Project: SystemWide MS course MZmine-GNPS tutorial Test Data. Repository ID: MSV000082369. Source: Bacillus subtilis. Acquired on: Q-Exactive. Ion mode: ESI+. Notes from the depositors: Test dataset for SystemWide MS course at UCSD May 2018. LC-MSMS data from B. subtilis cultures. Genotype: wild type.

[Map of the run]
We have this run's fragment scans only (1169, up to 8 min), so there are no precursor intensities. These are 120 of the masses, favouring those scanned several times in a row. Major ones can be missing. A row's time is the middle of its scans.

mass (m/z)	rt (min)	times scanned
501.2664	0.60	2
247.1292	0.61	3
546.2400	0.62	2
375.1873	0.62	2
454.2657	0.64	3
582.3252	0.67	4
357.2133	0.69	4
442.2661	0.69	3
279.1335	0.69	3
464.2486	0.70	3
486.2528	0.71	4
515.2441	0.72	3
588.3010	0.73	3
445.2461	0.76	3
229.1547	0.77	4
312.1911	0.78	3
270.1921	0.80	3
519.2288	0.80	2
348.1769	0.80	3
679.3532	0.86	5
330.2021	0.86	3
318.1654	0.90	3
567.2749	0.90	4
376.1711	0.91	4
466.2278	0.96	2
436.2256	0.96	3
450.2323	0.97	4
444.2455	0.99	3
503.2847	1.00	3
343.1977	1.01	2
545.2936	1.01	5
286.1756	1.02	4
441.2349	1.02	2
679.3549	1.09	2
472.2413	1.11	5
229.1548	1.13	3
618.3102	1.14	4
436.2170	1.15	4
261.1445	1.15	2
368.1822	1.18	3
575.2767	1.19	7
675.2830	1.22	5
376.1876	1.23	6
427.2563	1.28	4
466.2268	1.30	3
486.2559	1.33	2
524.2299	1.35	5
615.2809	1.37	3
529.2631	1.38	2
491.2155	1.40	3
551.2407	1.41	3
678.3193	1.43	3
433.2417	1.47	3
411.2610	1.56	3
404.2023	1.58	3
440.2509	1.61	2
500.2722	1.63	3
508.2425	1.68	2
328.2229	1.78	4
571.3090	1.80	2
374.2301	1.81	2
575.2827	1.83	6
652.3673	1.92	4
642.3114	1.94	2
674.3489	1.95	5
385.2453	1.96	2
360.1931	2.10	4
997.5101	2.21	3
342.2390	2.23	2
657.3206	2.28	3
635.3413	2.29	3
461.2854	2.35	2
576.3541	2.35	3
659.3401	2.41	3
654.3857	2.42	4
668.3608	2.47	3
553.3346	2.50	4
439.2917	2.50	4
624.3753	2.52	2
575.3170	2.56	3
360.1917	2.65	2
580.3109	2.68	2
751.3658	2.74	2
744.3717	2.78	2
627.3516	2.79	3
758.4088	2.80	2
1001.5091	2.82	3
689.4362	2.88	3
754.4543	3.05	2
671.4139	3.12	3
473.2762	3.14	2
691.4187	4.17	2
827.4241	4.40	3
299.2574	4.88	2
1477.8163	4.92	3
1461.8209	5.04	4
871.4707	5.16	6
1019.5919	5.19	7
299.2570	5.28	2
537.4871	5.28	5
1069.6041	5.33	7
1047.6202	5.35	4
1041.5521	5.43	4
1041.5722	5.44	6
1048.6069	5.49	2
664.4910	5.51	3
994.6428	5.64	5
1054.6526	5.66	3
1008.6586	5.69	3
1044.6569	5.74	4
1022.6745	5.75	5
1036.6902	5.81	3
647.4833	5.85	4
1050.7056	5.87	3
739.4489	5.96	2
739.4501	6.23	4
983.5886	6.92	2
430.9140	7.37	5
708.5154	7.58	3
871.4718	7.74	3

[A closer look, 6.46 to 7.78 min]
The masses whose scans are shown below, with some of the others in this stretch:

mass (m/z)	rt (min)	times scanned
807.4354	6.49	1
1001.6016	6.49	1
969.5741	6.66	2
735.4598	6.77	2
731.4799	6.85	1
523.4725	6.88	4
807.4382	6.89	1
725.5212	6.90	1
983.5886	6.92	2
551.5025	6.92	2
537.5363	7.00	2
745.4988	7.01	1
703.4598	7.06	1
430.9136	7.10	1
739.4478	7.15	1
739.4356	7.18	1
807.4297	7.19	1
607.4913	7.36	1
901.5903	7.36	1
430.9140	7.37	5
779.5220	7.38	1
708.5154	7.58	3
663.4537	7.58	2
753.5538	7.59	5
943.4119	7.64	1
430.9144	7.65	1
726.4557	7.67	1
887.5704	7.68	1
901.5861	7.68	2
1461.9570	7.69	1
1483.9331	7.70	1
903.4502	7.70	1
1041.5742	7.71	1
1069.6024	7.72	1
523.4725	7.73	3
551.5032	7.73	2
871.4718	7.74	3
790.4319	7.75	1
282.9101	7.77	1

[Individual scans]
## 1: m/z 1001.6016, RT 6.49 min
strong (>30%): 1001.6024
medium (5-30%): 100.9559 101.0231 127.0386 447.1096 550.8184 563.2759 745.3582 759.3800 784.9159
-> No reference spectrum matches. No confident formula. Low-mass fragments fit 127.0386 C6H7O3+, 101.0231 C4H5O3+.

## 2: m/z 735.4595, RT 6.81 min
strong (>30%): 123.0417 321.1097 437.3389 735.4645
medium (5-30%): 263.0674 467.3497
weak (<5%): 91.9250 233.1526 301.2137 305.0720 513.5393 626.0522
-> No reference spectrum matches. Ranked ion formulas (unconfirmed): C46H64NaO6+, score 0.11.

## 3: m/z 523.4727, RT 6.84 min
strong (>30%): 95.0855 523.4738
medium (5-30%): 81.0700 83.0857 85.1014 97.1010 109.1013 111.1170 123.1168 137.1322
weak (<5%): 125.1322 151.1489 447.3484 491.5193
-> Best ion formula, uncertain: C33H63O4+. (p = 0.66).
Annotated peaks:
  81.0700 C6H9+
  83.0857 C6H11+
  85.1014 C6H13+
  95.0855 C7H11+
  97.1010 C7H13+
  109.1013 C8H13+
  111.1170 C8H15+
  123.1168 C9H15+
  125.1322 C9H17+
  137.1322 C10H17+
  151.1489 C11H19+
  523.4738 C33H63O4+ (precursor)

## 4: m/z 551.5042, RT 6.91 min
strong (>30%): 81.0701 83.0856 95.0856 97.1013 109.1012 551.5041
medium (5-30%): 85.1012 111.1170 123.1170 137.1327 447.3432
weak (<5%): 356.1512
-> Best ion formula, uncertain: C35H67O4+. (p = 0.70).
Annotated peaks:
  81.0701 C6H9+
  83.0856 C6H11+
  85.1012 C6H13+
  95.0856 C7H11+
  97.1013 C7H13+
  109.1012 C8H13+
  111.1170 C8H15+
  123.1170 C9H15+
  137.1327 C10H17+
  551.5041 C35H67O4+ (precursor)

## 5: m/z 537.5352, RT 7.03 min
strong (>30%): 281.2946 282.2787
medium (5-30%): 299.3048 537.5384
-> Likely N-[2-(hexadecanoylamino)ethyl]hexadecanamide, CCCCCCCCCCCCCCCC(=O)NCCNC(=O)CCCCCCCCCCCCCCC or a close isomer (C34H68N2O2, [M+H]+). (p = 0.73).
Annotated peaks:
  281.2946 C18H37N2+
  282.2787 C18H36NO+
  537.5384 C34H69N2O2+ (precursor)

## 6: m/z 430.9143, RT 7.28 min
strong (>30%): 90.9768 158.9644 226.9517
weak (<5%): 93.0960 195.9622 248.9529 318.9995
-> Reads as salt cluster ion. (p = 0.84)

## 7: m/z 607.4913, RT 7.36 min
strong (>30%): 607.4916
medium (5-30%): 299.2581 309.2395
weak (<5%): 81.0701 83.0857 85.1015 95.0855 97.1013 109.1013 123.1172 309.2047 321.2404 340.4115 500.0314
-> C35H68NaO6+; most likely C35H68O6 as [M+Na]+. No structure assigned. (p = 0.85).
Annotated peaks:
  81.0701 C6H9+
  83.0857 C6H11+
  85.1015 C6H13+
  95.0855 C7H11+
  109.1013 C8H13+
  123.1172 C9H15+
  299.2581 C18H35O3+
  309.2395 C17H34NaO3+
  321.2404 C18H34NaO3+
  607.4916 C35H68NaO6+ (precursor)

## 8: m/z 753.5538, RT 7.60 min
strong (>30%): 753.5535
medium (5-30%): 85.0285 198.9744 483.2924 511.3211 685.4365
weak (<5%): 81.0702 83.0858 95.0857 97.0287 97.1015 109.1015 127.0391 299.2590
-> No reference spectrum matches. No confident formula. Low-mass fragments fit 127.0391 C6H7O3+, 109.1015 C8H13+, 97.1015 C7H13+, 97.0287 C5H5O2+, 95.0857 C7H11+, 85.0285 C4H5O2+, 83.0858 C6H11+, 81.0702 C6H9+.

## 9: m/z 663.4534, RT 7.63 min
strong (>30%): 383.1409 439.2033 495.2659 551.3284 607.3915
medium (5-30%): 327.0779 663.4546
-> Neutral formula C42H63O4P ([M+H]+); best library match Tris(2,4-di-tert-butylphenyl)phosphate, SMILES CC(C)(C)c1ccc(OP(=O)(Oc2ccc(C(C)(C)C)cc2C(C)(C)C)Oc2ccc(C(C)(C)C)cc2C(C)(C)C)c(C(C)(C)C)c1.
Annotated peaks:
  383.1409 C22H24O4P+
  439.2033 C26H32O4P+
  495.2659 C30H40O4P+
  551.3284 C34H48O4P+
  607.3915 C38H56O4P+ (loss of C4H8)
  663.4546 C42H64O4P+ (precursor)

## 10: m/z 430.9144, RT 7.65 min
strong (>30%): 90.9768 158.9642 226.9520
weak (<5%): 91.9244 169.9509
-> Reads as salt cluster ion. (p = 0.84)

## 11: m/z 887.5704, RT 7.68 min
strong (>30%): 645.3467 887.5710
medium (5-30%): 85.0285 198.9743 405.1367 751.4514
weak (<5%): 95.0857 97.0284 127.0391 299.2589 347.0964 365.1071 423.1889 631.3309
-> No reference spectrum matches. No confident formula. Low-mass fragments fit 127.0391 C6H7O3+, 97.0284 C5H5O2+, 95.0857 C7H11+, 85.0285 C4H5O2+.

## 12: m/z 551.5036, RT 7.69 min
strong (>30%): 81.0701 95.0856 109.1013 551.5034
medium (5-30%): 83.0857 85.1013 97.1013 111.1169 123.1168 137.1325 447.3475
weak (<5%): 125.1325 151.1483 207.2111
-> Best ion formula, uncertain: C35H67O4+. (p = 0.70).
Annotated peaks:
  81.0701 C6H9+
  83.0857 C6H11+
  85.1013 C6H13+
  95.0856 C7H11+
  97.1013 C7H13+
  109.1013 C8H13+
  111.1169 C8H15+
  123.1168 C9H15+
  125.1325 C9H17+
  137.1325 C10H17+
  151.1483 C11H19+
  551.5034 C35H67O4+ (precursor)

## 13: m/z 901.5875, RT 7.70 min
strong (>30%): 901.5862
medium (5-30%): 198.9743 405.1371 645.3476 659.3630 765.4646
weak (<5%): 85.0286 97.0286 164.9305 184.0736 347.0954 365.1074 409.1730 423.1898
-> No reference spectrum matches. No confident formula. Low-mass fragments fit 97.0286 C5H5O2+, 85.0286 C4H5O2+.

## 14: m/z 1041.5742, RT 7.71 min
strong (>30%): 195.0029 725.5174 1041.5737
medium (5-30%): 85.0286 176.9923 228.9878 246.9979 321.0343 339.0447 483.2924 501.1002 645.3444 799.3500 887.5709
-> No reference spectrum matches. No confident formula. Low-mass fragments fit 85.0286 C4H5O2+.

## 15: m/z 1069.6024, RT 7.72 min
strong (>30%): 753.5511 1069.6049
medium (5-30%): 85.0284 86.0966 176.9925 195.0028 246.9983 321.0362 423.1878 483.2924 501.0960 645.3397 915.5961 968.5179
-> Best ion formula, uncertain: C50H95NaO20P+. (p = 0.59).
Annotated peaks:
  85.0284 C4H5O2+
  176.9925 C3H7NaO5P+
  195.0028 C3H9NaO6P+
  246.9983 C6H9NaO7P+
  483.2924 C24H44NaO8+
  645.3397 C30H55NaO11P+
  1069.6049 C50H95NaO20P+ (precursor)

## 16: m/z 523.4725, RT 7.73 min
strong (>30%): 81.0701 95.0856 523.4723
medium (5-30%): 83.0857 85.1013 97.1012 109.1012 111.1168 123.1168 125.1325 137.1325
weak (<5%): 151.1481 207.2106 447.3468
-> Best ion formula, uncertain: C33H63O4+. (p = 0.66).
Annotated peaks:
  81.0701 C6H9+
  83.0857 C6H11+
  85.1013 C6H13+
  95.0856 C7H11+
  97.1012 C7H13+
  109.1012 C8H13+
  111.1168 C8H15+
  123.1168 C9H15+
  125.1325 C9H17+
  137.1325 C10H17+
  151.1481 C11H19+
  207.2106 C15H27+
  523.4723 C33H63O4+ (precursor)

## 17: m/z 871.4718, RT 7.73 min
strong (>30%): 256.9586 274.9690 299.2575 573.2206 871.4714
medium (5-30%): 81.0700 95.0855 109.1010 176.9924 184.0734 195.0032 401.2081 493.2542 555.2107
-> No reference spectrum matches. No confident formula. Low-mass fragments fit 109.1010 C8H13+, 95.0855 C7H11+, 81.0700 C6H9+.

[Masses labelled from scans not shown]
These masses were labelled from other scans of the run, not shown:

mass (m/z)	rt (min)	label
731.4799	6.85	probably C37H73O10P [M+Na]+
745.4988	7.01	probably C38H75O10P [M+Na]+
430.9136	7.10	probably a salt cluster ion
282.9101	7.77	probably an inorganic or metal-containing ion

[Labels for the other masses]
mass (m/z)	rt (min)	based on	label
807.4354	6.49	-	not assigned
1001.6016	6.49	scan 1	not assigned
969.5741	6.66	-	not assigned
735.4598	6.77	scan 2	not assigned
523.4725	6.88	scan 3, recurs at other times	tentatively C33H63O4+ (perhaps background, or a peak's tail)
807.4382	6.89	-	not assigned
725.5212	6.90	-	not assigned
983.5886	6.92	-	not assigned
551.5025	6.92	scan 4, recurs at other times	tentatively C35H67O4+ (perhaps background, or a peak's tail)
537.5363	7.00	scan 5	likely N-[2-(hexadecanoylamino)ethyl]hexadecanamide or an isomer, C34H68N2O2 [M+H]+, usually a lab contaminant
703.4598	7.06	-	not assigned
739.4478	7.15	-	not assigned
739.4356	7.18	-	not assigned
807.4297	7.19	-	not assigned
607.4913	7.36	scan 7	probably C35H68O6 [M+Na]+
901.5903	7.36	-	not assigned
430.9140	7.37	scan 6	probably a salt cluster ion
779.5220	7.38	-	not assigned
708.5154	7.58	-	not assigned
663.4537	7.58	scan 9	putatively Tris(2,4-di-tert-butylphenyl)phosphate, C42H63O4P [M+H]+, usually a lab contaminant
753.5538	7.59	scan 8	not assigned
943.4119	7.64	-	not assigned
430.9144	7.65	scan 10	probably a salt cluster ion
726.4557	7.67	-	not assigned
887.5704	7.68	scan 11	not assigned
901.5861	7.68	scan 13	not assigned
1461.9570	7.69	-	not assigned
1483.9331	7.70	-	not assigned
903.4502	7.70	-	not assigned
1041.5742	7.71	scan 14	not assigned
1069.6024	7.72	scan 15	tentatively C50H95NaO20P+
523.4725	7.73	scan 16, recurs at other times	tentatively C33H63O4+ (perhaps background, or a peak's tail)
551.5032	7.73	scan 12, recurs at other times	tentatively C35H67O4+ (perhaps background, or a peak's tail)
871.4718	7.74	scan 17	not assigned
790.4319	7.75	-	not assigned